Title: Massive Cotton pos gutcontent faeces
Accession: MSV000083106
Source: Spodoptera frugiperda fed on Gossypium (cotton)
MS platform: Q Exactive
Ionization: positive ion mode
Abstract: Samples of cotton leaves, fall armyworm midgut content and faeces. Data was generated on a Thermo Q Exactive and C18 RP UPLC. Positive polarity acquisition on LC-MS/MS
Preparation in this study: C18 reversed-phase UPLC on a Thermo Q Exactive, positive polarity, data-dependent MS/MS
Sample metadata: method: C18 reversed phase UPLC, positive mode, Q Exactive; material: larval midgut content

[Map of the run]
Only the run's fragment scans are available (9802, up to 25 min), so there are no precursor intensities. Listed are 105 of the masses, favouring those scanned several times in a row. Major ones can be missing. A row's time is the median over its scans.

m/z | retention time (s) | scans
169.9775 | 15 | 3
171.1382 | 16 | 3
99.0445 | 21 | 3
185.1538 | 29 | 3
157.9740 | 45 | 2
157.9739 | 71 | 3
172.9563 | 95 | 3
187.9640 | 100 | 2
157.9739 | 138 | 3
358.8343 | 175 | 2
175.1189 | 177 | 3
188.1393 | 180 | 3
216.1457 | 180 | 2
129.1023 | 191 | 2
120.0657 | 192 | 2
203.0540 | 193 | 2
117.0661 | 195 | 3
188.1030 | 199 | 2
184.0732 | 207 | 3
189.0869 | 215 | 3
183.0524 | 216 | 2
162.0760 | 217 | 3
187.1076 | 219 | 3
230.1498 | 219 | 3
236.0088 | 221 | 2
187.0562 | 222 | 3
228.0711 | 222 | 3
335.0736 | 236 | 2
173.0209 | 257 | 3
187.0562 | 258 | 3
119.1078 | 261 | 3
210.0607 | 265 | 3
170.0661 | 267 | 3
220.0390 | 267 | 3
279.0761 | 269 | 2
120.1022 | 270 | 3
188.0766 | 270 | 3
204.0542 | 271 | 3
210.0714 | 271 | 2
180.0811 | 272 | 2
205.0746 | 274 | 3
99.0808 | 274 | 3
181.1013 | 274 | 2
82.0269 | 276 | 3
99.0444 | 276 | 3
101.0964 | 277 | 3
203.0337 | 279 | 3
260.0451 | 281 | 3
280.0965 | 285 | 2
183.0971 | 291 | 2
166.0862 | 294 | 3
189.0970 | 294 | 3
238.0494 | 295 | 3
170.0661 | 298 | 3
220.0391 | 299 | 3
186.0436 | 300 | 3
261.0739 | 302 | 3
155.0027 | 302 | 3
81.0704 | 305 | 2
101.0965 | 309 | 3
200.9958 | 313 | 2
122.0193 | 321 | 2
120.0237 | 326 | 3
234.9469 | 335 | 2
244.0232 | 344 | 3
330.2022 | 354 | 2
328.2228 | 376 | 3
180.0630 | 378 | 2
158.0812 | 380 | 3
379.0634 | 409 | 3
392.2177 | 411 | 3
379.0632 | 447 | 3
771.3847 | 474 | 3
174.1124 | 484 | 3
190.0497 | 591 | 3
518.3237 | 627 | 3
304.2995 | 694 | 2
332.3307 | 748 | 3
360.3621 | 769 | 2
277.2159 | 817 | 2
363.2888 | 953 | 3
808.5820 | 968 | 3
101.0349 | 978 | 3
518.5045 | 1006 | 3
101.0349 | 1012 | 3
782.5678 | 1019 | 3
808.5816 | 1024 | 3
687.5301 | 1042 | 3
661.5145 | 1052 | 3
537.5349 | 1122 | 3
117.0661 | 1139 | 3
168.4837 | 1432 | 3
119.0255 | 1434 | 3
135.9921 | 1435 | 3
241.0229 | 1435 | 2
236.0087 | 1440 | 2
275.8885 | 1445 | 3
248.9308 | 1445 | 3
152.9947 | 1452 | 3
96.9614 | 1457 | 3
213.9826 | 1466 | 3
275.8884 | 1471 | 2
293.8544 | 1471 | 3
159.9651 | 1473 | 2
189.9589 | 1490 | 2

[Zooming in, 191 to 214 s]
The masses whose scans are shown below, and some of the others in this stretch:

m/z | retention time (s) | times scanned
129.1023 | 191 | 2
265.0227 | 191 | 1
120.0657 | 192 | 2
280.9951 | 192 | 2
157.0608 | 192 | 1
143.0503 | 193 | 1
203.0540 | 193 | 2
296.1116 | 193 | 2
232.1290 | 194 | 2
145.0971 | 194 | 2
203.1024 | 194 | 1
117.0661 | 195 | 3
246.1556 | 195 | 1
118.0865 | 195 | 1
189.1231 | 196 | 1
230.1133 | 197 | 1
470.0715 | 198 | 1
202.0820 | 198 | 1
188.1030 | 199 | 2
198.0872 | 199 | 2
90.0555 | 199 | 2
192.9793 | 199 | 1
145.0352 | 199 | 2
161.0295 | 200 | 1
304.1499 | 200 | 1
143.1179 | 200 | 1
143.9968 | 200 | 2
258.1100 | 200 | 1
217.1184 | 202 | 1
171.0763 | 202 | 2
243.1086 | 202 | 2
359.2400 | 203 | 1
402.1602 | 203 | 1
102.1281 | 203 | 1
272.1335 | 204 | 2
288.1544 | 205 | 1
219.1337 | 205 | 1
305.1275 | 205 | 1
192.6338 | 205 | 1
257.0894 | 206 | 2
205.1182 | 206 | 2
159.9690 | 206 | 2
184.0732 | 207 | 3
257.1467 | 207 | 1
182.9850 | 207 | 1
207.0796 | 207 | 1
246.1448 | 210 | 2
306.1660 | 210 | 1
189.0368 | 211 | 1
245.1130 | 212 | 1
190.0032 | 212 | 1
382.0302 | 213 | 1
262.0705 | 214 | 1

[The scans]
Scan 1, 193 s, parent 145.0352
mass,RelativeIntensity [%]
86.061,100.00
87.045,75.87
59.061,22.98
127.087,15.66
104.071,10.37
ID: Not annotated.

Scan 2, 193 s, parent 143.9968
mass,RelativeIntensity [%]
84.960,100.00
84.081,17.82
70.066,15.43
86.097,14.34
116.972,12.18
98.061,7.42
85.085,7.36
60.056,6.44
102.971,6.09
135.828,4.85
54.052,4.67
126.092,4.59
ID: Reads as calcium adduct ion (CaC3H6NO3+). A better scan would help confirm this.

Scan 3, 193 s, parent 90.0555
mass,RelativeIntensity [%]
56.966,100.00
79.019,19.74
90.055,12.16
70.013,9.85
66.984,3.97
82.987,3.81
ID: Ion formula probably C3H8NO2+. Some main peaks are unassigned, so the spectrum may be mixed.

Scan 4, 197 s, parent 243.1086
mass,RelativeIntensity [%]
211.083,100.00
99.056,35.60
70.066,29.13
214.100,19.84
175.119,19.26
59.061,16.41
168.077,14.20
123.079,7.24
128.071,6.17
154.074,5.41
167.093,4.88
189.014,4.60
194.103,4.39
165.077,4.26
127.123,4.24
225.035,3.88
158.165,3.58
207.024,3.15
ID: The ion is C9H15N4O4+.
Annotated peaks:
59.061 = C2H7N2+
70.066 = C4H8N+
99.056 = C4H7N2O+
127.123 = C7H15N2+
128.071 = C6H10NO2+
165.077 = C7H9N4O+
167.093 = C7H11N4O+
168.077 = C7H10N3O2+
211.083 = C8H11N4O3+

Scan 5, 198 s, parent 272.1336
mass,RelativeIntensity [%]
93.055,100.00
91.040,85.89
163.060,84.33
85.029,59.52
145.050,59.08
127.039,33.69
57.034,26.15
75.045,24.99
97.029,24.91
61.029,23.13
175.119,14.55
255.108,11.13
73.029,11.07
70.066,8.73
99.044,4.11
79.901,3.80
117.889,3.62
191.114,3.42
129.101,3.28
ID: Tentatively 2-(alpha-galactosyl)glycerol, OCC(CO)OC1OC(CO)C(O)C(O)C1O or a related isomer (C9H18O8, [M+NH4]+). Class: Glycerolipids.
Annotated peaks:
57.034 = C3H5O+
61.029 = C2H5O2+
73.029 = C3H5O2+
75.045 = C3H7O2+
85.029 = C4H5O2+
91.040 = C3H7O3+
93.055 = C3H9O3+
97.029 = C5H5O2+
99.044 = C5H7O2+
127.039 = C6H7O3+
145.050 = C6H9O4+
163.060 = C6H11O5+
255.108 = C9H19O8+

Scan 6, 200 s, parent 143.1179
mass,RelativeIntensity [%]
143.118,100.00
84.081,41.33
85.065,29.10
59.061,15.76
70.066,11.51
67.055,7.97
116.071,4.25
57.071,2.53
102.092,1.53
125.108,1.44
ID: The ion is C7H15N2O+.
Annotated peaks:
57.071 = C4H9+
59.061 = C2H7N2+
67.055 = C5H7+
70.066 = C4H8N+
84.081 = C5H10N+
85.065 = C5H9O+
143.118 = precursor

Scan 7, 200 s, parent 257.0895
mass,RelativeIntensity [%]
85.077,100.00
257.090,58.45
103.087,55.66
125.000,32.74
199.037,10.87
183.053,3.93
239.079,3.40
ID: Ion formula probably C7H18N2O6P+.
Annotated peaks:
85.077 = C4H9N2+
103.087 = C4H11N2O+
125.000 = C2H6O4P+
199.037 = C5H12O6P+
257.090 = precursor

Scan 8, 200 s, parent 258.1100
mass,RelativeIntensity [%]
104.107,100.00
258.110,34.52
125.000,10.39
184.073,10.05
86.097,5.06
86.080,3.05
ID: [M+H]+ of Glycero-3-phosphocholine (C8H20NO6P); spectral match. C[N+](C)(C)CCOP(=O)([O-])OCC(O)CO. (Glycerophospholipids).
Annotated peaks:
86.097 = C5H12N+
104.107 = C5H14NO+
125.000 = C2H6O4P+
184.073 = C5H15NO4P+
258.110 = precursor

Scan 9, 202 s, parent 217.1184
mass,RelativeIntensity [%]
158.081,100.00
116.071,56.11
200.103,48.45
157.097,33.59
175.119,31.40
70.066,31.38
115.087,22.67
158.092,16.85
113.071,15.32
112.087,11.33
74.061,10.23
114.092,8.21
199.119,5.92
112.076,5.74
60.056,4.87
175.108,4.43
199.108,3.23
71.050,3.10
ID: Likely formula C9H16N2O4 ([M+H]+, ion C9H17N2O4+). Class: Carboxylic acids and derivatives.
Ranked candidates for C9H16N2O4 [M+H]+:
12% 2,5-Bis(acetylamino)pentanoic acid, CC(=O)NCCCC(NC(C)=O)C(=O)O
4% 5-amino-2-(diacetylamino)pentanoic acid, CC(=O)N(C(C)=O)C(CCCN)C(=O)O
84% none of these
Annotated peaks:
70.066 = C4H8N+
74.061 = C3H8NO+
112.076 = C6H10NO+
113.071 = C5H9N2O+
114.092 = C6H12NO+
115.087 = C5H11N2O+
116.071 = C5H10NO2+
157.097 = C7H13N2O2+
158.081 = C7H12NO3+
175.108 = C7H15N2O3+

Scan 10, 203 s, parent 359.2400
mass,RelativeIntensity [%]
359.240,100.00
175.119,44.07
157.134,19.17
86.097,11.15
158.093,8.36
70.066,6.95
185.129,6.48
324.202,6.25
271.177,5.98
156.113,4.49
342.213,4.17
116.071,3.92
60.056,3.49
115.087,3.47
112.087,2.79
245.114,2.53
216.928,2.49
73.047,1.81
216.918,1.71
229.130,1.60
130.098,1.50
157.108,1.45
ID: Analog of IIR (CCC(C)C(N)C(=O)NC(C(=O)NC(CCCN=C(N)N)C(=O)O)C(C)CC); mass difference -42.0470, -C3H6. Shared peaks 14, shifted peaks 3. Formula C15H30N6O4, [M+H]+. The link is tentative.
Annotated peaks:
70.066 = C4H8N+
86.097 = C5H12N+
112.087 = C5H10N3+
115.087 = C5H11N2O+
116.071 = C5H10NO2+
130.098 = C5H12N3O+
156.113 = C7H14N3O+
157.108 = C6H13N4O+
157.134 = C8H17N2O+
158.093 = C6H12N3O2+
175.119 = C6H15N4O2+
185.129 = C9H17N2O2+
229.130 = C9H17N4O3+
271.177 = C12H23N4O3+
359.240 = precursor

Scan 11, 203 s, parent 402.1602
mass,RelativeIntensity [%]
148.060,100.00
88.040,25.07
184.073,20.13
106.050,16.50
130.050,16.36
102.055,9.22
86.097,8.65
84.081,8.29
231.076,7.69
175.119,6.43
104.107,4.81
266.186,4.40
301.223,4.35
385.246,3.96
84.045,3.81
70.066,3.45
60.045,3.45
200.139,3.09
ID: Ion formula probably C14H28NO12+. Another ion of the same compound would help confirm this.
Annotated peaks:
84.081 = C5H10N+
86.097 = C5H12N+
88.040 = C3H6NO2+
102.055 = C4H8NO2+
104.107 = C5H14NO+
106.050 = C3H8NO3+
130.050 = C5H8NO3+
148.060 = C5H10NO4+

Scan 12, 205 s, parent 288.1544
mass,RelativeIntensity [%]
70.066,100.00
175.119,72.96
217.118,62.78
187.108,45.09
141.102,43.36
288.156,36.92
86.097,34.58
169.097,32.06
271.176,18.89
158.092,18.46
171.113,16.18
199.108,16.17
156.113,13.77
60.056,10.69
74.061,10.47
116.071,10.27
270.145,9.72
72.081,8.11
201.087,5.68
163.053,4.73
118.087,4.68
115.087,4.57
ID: Likely formula C12H21N3O5 ([M+H]+, ion C12H22N3O5+).
Ranked candidates for C12H21N3O5 [M+H]+:
35% Ala-Pro-Thr, CC(N)C(=O)N1CCCC1C(=O)NC(C(=O)O)C(C)O
65% none of these
Annotated peaks:
70.066 = C4H8N+
72.081 = C4H10N+
74.061 = C3H8NO+
86.097 = C5H12N+
115.087 = C5H11N2O+
116.071 = C5H10NO2+
118.087 = C5H12NO2+
141.102 = C7H13N2O+
156.113 = C7H14N3O+
158.092 = C6H12N3O2+
169.097 = C8H13N2O2+
171.113 = C8H15N2O2+
187.108 = C8H15N2O3+
199.108 = C9H15N2O3+
201.087 = C8H13N2O4+
217.118 = C9H17N2O4+
270.145 = C12H20N3O4+
288.156 = precursor

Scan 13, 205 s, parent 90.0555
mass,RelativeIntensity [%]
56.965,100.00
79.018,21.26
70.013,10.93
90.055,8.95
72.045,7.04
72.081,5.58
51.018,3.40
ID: Ion formula probably C3H8NO2+. Some main peaks are unassigned, so the spectrum may be mixed.

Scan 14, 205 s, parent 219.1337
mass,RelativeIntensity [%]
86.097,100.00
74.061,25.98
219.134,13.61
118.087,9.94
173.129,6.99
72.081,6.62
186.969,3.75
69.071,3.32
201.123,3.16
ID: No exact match. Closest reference: gamma-Glutamyl-2-aminobutyric acid, CCC(NC(=O)CCC(N)C(=O)O)C(=O)O ([M+H]+ 233.1132), shifted by -13.9793 (+H2 -O). 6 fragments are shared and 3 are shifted. Ion C9H19N2O4+, neutral C9H18N2O4. Likely change: a carbonyl reduced to CH2. The link is tentative.
Annotated peaks:
69.071 = C5H9+
72.081 = C4H10N+
74.061 = C3H8NO+
86.097 = C5H12N+
118.087 = C5H12NO2+
173.129 = C8H17N2O2+
219.134 = precursor

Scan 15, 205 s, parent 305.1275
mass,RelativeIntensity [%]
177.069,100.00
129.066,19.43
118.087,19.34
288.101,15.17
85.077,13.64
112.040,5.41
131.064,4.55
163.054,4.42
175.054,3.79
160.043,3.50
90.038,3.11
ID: Likely formula C11H20N4O4S ([M+H]+, ion C11H21N4O4S+). Class: Carboxylic acids and derivatives.
Annotated peaks:
85.077 = C4H9N2+
112.040 = C5H6NO2+
118.087 = C5H12NO2+
129.066 = C5H9N2O2+
131.064 = C5H11N2S+
163.054 = C5H11N2O2S+
177.069 = C6H13N2O2S+
288.101 = C11H18N3O4S+

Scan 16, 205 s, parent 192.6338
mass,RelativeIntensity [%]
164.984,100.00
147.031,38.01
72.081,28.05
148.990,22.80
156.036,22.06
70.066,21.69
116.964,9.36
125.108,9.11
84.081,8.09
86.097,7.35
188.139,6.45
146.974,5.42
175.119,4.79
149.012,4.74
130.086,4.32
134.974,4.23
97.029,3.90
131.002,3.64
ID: Not annotated.

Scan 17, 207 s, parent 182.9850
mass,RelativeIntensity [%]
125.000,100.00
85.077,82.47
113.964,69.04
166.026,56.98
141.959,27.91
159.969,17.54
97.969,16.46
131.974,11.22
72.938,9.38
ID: Reads as inorganic or metal-containing ion. A better scan would help confirm this.

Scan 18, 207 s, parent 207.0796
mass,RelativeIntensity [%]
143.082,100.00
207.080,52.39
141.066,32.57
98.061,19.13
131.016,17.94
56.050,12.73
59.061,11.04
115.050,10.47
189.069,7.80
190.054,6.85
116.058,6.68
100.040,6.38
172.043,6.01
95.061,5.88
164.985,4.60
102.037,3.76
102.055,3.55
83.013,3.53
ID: Likely formula C7H14N2O3S ([M+H]+, ion C7H15N2O3S+). Class: Carboxylic acids and derivatives.
Annotated peaks:
56.050 = C3H6N+
59.061 = C2H7N2+
95.061 = C5H7N2+
98.061 = C5H8NO+
100.040 = C4H6NO2+
115.050 = C4H7N2O2+
131.016 = C5H7O2S+
141.066 = C6H9N2O2+
143.082 = C6H11N2O2+
172.043 = C7H10NO2S+
189.069 = C7H13N2O2S+
190.054 = C7H12NO3S+
207.080 = precursor

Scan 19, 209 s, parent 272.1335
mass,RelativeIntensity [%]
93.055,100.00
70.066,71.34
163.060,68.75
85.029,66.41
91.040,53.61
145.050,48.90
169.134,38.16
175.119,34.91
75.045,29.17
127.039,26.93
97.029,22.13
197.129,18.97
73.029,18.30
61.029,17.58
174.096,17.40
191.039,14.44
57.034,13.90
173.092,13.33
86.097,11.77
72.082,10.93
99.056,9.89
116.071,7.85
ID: The ion is C9H22NO8+. Class: Glycerolipids.
Annotated peaks:
57.034 = C3H5O+
61.029 = C2H5O2+
73.029 = C3H5O2+
75.045 = C3H7O2+
85.029 = C4H5O2+
91.040 = C3H7O3+
93.055 = C3H9O3+
97.029 = C5H5O2+
127.039 = C6H7O3+
145.050 = C6H9O4+
163.060 = C6H11O5+

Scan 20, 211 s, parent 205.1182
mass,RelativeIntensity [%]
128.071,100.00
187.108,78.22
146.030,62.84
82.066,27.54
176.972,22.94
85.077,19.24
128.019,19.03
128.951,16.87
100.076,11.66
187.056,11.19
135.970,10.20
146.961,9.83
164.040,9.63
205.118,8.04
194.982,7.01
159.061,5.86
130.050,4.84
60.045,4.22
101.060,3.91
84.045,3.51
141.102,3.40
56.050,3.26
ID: Likely formula C8H16N2O4 ([M+H]+, ion C8H17N2O4+). Class: Carboxylic acids and derivatives.
Annotated peaks:
60.045 = C2H6NO+
82.066 = C5H8N+
85.077 = C4H9N2+
100.076 = C5H10NO+
128.071 = C6H10NO2+
130.050 = C5H8NO3+
187.108 = C8H15N2O3+
205.118 = precursor

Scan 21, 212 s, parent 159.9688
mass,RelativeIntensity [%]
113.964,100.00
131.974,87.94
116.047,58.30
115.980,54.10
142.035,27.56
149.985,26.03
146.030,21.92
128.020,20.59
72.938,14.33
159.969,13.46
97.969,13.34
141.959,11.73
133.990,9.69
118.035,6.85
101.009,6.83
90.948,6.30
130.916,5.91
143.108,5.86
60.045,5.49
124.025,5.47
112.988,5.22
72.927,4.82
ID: Reads as inorganic or metal-containing ion.

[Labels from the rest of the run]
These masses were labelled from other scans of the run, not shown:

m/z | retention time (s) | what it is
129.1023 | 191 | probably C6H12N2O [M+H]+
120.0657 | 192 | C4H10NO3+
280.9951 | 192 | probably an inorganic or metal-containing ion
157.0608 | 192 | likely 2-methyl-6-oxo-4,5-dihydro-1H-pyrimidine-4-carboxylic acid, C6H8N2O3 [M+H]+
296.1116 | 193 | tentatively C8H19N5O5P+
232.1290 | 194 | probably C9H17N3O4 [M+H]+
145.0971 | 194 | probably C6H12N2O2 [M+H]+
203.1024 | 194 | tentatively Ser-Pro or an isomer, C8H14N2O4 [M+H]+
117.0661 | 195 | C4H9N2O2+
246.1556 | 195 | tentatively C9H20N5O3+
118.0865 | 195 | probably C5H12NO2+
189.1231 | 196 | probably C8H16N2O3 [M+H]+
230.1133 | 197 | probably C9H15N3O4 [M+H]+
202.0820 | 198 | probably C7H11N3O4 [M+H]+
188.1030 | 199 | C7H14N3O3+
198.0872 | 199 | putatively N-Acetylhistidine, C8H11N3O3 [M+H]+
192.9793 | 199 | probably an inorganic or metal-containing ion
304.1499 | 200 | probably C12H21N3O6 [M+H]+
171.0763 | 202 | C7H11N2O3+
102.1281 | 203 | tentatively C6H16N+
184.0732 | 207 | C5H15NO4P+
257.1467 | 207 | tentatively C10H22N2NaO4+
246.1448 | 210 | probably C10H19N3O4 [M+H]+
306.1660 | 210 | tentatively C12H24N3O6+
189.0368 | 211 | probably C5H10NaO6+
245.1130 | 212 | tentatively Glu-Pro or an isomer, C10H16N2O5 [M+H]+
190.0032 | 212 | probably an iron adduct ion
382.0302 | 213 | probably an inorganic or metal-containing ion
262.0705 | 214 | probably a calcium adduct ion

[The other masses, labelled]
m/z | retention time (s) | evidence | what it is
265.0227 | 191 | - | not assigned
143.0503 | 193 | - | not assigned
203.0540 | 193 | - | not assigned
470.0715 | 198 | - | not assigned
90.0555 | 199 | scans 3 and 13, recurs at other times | tentatively C3H8NO2+ (the spectrum may be mixed) (perhaps background, or a peak's tail)
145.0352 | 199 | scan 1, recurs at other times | not assigned (perhaps background, or a peak's tail)
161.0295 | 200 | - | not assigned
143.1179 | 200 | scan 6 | C7H15N2O+
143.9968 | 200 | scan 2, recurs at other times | probably a calcium adduct ion (perhaps background, or a peak's tail)
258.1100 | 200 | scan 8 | putatively Glycero-3-phosphocholine, C8H20NO6P [M+H]+
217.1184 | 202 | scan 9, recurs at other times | probably C9H16N2O4 [M+H]+ (perhaps background, or a peak's tail)
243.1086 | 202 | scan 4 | C9H15N4O4+
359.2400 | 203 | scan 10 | probably C15H30N6O4 [M+H]+
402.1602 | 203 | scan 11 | tentatively C14H28NO12+
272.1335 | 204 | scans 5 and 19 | tentatively 2-(alpha-galactosyl)glycerol or an isomer, C9H18O8 [M+NH4]+
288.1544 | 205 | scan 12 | probably C12H21N3O5 [M+H]+
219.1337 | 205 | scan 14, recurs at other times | probably C9H18N2O4 [M+H]+ (perhaps background, or a peak's tail)
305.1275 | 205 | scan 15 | probably C11H20N4O4S [M+H]+
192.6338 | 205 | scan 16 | not assigned
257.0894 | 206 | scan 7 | tentatively C7H18N2O6P+
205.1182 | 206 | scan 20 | probably C8H16N2O4 [M+H]+
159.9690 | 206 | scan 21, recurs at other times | probably an inorganic or metal-containing ion (perhaps background, or a peak's tail)
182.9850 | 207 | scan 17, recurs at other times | probably an inorganic or metal-containing ion (perhaps background, or a peak's tail)
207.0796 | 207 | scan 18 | probably C7H14N2O3S [M+H]+